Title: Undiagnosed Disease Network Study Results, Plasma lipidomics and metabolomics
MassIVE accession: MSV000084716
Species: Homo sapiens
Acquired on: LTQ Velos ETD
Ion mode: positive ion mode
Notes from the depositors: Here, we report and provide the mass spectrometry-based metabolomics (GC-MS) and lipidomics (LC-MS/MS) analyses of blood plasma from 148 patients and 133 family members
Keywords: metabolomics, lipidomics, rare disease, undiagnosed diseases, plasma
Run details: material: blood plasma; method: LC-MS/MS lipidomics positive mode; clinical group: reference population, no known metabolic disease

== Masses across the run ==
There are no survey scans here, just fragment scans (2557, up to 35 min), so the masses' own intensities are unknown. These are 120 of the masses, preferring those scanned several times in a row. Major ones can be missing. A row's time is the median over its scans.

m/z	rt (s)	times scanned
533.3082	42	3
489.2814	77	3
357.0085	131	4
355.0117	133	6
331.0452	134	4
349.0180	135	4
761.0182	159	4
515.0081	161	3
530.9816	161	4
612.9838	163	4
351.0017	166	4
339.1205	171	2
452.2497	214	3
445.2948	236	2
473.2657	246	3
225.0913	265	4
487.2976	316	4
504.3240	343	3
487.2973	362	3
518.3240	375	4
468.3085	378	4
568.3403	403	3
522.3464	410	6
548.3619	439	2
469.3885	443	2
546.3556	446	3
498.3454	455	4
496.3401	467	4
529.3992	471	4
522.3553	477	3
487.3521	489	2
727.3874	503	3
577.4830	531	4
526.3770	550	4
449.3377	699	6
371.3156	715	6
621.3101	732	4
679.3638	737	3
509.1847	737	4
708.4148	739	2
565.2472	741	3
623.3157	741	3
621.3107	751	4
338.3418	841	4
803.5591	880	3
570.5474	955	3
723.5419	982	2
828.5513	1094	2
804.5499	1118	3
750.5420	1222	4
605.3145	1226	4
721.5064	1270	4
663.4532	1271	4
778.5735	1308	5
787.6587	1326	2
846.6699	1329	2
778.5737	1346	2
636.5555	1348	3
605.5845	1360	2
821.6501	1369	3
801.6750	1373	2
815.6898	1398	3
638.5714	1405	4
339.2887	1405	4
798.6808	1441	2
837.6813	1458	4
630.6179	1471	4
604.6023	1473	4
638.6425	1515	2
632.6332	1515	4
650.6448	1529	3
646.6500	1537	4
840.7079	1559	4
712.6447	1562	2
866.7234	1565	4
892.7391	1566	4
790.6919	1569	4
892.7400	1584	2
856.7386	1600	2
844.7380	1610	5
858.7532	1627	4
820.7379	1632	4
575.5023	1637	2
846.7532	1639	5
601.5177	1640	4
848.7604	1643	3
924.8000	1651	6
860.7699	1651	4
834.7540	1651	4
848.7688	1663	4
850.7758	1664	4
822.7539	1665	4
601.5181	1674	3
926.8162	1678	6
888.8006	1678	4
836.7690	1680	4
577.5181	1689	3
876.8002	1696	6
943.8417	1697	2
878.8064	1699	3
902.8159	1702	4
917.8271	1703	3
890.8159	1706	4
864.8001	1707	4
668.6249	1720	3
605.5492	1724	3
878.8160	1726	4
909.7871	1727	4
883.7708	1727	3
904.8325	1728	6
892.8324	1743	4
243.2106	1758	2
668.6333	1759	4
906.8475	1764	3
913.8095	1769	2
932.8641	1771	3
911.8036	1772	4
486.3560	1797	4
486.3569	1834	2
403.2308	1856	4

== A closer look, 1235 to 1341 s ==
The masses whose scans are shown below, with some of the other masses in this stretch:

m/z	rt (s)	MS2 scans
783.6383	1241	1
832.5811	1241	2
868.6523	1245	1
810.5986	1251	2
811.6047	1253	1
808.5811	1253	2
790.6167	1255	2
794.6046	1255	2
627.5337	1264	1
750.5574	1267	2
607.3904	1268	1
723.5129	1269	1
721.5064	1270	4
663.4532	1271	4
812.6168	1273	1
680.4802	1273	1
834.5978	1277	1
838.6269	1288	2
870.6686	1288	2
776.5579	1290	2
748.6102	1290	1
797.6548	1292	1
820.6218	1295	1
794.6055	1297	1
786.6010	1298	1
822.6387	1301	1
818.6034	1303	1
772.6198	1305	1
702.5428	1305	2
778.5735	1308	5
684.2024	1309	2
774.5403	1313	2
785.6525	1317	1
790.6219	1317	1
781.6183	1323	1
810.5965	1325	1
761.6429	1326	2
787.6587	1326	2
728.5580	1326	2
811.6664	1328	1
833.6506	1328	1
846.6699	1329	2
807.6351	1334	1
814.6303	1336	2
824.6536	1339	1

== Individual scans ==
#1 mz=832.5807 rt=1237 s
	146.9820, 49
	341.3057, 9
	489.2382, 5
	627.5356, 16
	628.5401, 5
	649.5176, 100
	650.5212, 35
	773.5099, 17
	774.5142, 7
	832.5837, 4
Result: Ion formula probably C46H84NNaO8P+. Estimated probability 0.77. Likely class: Glycerophospholipids.
Fragment ions: m/z 832.5837 precursor; m/z 773.5099 C43H75NaO8P+; m/z 627.5356 C41H71O4+; m/z 489.2382 C25H39NaO6P+; m/z 341.3057 C21H41O3+; m/z 146.9820 C2H5NaO4P+

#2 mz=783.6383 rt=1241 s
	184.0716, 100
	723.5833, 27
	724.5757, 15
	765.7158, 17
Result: Ion formula probably C45H88N2O6P+.

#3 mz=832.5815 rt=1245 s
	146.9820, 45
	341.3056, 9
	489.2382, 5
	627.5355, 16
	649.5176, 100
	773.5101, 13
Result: Tentatively the lipid PC 38:4 (C46H84NO8P, [M+Na]+). Estimated probability 0.50.
Fragment ions: m/z 773.5101 C43H75NaO8P+; m/z 627.5355 C41H71O4+; m/z 489.2382 C25H39NaO6P+; m/z 341.3056 C21H41O3+; m/z 146.9820 C2H5NaO4P+

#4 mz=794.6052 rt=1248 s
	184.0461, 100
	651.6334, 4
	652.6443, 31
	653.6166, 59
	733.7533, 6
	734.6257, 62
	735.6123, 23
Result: Ion formula probably C46H85NO7P+.

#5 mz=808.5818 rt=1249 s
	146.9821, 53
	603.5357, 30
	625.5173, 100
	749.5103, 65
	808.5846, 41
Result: Ion formula probably C44H84NNaO8P+. Estimated probability 0.64. Likely class: Glycerophospholipids.
Fragment ions: m/z 808.5846 precursor; m/z 749.5103 C41H75NaO8P+; m/z 603.5357 C39H71O4+; m/z 146.9821 C2H5NaO4P+

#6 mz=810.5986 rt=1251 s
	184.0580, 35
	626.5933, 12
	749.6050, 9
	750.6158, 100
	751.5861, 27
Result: Ion formula probably C46H85NO8P+. This scan alone may not settle the call. Estimated probability 0.67.
Fragment ions: m/z 751.5861 C44H82NO6P+•

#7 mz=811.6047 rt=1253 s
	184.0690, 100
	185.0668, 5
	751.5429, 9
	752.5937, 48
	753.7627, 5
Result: Ion formula probably C46H85NO8P+. What was isolated is the M+1 isotope of that ion.

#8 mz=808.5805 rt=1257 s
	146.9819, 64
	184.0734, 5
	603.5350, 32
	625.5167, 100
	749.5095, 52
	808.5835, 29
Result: Ion formula probably C44H84NNaO8P+. Estimated probability 0.64.
Fragment ions: m/z 808.5835 precursor; m/z 749.5095 C41H75NaO8P+; m/z 146.9819 C2H5NaO4P+

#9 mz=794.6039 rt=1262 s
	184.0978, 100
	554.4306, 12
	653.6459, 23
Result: Likely formula C46H84NO7P ([M+H]+, ion C46H85NO7P+). This scan alone may not settle the call. Estimated probability 0.77.
Fragment ions: m/z 184.0978 C9H14NO3+

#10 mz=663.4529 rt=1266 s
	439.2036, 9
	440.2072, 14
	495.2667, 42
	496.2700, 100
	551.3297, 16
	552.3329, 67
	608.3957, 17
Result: Likely Tris(2,4-di-tert-butylphenyl)phosphate, CC(C)(C)c1ccc(OP(=O)(Oc2ccc(C(C)(C)C)cc2C(C)(C)C)Oc2ccc(C(C)(C)C)cc2C(C)(C)C)c(C(C)(C)C)c1 (C42H63O4P, [M+H]+).

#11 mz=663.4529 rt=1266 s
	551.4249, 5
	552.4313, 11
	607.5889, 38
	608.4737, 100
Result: Ion formula C42H64O4P+; adduct and structure open. This scan alone may not settle the call. Some main peaks are unassigned, so the spectrum may be mixed.

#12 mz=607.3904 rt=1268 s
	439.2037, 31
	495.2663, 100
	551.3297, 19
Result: Likely formula C38H55O4P ([M+H]+, ion C38H56O4P+). Estimated probability 0.88. Likely class: Organic phosphoric acids and derivatives.
Structure candidates for C38H55O4P [M+H]+, most likely first: CC(C)(C)c1ccc(OP(=O)(Oc2ccc(C(C)(C)C)cc2C(C)(C)C)Oc2ccc(C(C)(C)C)cc2C(C)(C)C)cc1 (in silico), p=0.16; (2-tert-butylphenyl) bis(2,4-ditert-butylphenyl) phosphate, CC(C)(C)c1ccc(OP(=O)(Oc2ccccc2C(C)(C)C)Oc2ccc(C(C)(C)C)cc2C(C)(C)C)c(C(C)(C)C)c1, p=0.04; other, p=0.80
Fragment ions: m/z 551.3297 C34H48O4P+; m/z 495.2663 C30H40O4P+; m/z 439.2037 C26H32O4P+

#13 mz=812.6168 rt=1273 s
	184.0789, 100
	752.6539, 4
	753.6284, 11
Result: Ion formula probably C46H87NO8P+. This scan alone may not settle the call. Some main peaks are unassigned, so the spectrum may be mixed.

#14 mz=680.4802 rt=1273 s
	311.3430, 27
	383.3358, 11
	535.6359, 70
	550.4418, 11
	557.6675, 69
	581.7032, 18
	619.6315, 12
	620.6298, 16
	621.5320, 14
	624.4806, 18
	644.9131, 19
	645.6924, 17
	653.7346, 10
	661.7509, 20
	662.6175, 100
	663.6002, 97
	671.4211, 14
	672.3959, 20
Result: Ion formula probably C42H67NO4P+. Another ion of the same compound would help confirm this.

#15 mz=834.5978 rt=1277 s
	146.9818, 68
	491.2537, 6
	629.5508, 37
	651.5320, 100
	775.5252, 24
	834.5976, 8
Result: Ion formula probably C46H86NNaO8P+. Estimated probability 0.59. Likely class: Glycerophospholipids.
Fragment ions: m/z 834.5976 precursor; m/z 775.5252 C43H77NaO8P+; m/z 491.2537 C25H41NaO6P+; m/z 146.9818 C2H5NaO4P+

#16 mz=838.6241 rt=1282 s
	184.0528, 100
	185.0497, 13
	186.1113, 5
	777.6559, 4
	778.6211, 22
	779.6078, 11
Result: Tentatively the lipid PC 40:5 (C48H86NO8P, [M+H]+). What was isolated is the M+2 isotope of that ion. Estimated probability 0.62.

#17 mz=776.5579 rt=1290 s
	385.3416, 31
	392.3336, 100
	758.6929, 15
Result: Ion formula C45H79NO7P+; adduct and structure open. This scan alone may not settle the call.

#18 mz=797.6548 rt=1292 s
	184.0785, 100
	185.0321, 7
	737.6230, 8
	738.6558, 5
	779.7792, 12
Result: Ion formula probably C46H90N2O6P+. This scan alone may not settle the call. Some main peaks are unassigned, so the spectrum may be mixed.

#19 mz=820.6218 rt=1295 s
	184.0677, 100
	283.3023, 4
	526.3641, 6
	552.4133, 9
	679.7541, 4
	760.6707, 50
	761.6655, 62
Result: Ion formula probably C48H87NO7P+. Some main peaks are unassigned, so the spectrum may be mixed.

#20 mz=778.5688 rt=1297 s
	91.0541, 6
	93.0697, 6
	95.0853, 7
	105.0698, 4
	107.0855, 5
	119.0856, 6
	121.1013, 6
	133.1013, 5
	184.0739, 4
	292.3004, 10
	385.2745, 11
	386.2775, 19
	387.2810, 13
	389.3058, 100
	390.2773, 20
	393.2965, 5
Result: Fragments with one fitting formula: 121.1013 C9H13+, 119.0856 C9H11+, 107.0855 C8H11+, 95.0853 C7H11+, 93.0697 C7H9+, 91.0541 C7H7+. No formula scored well. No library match.

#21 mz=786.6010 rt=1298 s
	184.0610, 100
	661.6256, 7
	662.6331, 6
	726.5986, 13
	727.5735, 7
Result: Ion formula probably C44H85NO8P+. This scan alone may not settle the call. Estimated probability 0.89.
Fragment ions: m/z 184.0610 C8H10NO4+

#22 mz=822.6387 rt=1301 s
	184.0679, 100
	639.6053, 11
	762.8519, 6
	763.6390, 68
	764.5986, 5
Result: Ion formula probably C48H89NO7P+. This scan alone may not settle the call. Some main peaks are unassigned, so the spectrum may be mixed.

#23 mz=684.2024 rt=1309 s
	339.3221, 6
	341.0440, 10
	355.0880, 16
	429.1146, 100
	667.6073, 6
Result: Reads as siloxane background ion. This scan alone may not settle the call. Estimated probability 0.93.

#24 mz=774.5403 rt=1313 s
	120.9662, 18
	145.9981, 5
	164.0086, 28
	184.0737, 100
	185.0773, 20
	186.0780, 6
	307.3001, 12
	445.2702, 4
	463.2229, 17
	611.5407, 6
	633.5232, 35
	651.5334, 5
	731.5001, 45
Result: Ion formula probably C43H78NNaO7P+. Estimated probability 0.76. Likely class: Glycerophospholipids. This scan alone may not settle the call.
Fragment ions: m/z 731.5001 C41H73NaO7P+; m/z 611.5407 C41H71O3+; m/z 463.2229 C23H37NaO6P+; m/z 307.3001 C21H39O+; m/z 164.0086 C2H8NNaO4P+; m/z 145.9981 C2H6NNaO3P+

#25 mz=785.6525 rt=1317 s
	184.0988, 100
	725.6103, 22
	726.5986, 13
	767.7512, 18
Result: Likely formula C45H89N2O6P ([M+H]+, ion C45H90N2O6P+). Estimated probability 0.83.
Fragment ions: m/z 184.0988 C12H12N2+•

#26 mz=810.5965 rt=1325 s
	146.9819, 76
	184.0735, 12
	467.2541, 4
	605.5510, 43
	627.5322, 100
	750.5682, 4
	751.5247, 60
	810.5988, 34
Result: Ion formula probably C44H86NNaO8P+. This scan alone may not settle the call. Estimated probability 0.83.
Fragment ions: m/z 810.5988 precursor; m/z 751.5247 C41H77NaO8P+; m/z 627.5322 C39H72NaO4+; m/z 605.5510 C39H73O4+; m/z 467.2541 C23H41NaO6P+; m/z 146.9819 C2H5NaO4P+

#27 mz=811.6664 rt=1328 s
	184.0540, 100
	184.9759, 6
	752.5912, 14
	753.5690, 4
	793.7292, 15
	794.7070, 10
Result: Ion formula probably C47H92N2O6P+. This scan alone may not settle the call.

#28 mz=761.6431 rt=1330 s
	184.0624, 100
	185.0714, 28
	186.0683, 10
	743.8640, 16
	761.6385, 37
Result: Ion formula probably C43H88N2O6P+. What was isolated is the M+2 isotope of that ion.

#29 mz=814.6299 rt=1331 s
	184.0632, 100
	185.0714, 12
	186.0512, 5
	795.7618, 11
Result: Ion formula C46H89NO8P+; adduct and structure open. This scan alone may not settle the call.

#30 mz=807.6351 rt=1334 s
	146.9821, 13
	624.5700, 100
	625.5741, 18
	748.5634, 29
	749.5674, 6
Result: Tentatively the lipid SM 40:2;O2 (C45H89N2O6P, [M+Na]+). Estimated probability 0.50.
Fragment ions: m/z 748.5634 C42H80NNaO6P+; m/z 146.9821 C2H5NaO4P+

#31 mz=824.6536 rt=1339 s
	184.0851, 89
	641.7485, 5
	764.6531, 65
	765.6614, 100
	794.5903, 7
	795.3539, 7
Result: Ion formula probably C48H91NO7P+. This scan alone may not settle the call.

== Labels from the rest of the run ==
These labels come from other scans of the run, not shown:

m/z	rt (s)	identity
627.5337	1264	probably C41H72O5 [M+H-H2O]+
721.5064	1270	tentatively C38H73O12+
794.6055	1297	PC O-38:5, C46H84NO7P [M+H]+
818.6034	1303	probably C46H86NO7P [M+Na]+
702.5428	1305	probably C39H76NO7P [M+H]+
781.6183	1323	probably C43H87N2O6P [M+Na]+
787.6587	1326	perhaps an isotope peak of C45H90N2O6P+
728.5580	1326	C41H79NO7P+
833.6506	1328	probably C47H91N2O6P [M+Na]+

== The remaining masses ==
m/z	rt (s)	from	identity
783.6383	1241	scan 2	tentatively C45H88N2O6P+
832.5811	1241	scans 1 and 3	tentatively PC 38:4, C46H84NO8P [M+Na]+
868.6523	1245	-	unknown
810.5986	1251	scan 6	tentatively C46H85NO8P+
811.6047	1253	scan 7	perhaps an isotope peak of C46H85NO8P+
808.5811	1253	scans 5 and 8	tentatively C44H84NNaO8P+
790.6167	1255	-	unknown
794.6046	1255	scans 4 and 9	probably C46H84NO7P [M+H]+
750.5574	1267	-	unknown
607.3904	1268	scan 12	probably C38H55O4P [M+H]+
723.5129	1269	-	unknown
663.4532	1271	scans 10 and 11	likely Tris(2,4-di-tert-butylphenyl)phosphate, C42H63O4P [M+H]+, usually a lab contaminant
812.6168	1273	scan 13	tentatively C46H87NO8P+ (the spectrum may be mixed)
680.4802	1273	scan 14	tentatively C42H67NO4P+
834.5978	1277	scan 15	tentatively C46H86NNaO8P+
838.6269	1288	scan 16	perhaps an isotope peak of C48H87NO8P+
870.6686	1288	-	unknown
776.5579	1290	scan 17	probably C45H79NO7P+
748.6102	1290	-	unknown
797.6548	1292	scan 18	tentatively C46H90N2O6P+ (the spectrum may be mixed)
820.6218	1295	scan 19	tentatively C48H87NO7P+ (the spectrum may be mixed)
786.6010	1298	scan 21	tentatively C44H85NO8P+
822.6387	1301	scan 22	tentatively C48H89NO7P+ (the spectrum may be mixed)
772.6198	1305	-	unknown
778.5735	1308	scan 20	unknown
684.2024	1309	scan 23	probably a siloxane background ion
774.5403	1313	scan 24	tentatively C43H78NNaO7P+
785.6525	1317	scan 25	probably C45H89N2O6P [M+H]+
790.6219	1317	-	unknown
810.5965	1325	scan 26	tentatively C44H86NNaO8P+
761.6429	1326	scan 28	perhaps an isotope peak of C43H88N2O6P+
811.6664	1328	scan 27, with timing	probably [M+H]+ of the molecule that gives 833.6506 (C47H91N2O6P)
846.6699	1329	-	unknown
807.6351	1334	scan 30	tentatively SM 40:2;O2, C45H89N2O6P [M+Na]+
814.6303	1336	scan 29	probably C46H89NO8P+
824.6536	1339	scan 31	tentatively C48H91NO7P+

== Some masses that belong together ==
- At 1328 s, 2 masses probably come from one molecule, C47H91N2O6P: 833.6506 [M+Na]+ and 811.6664 [M+H]+.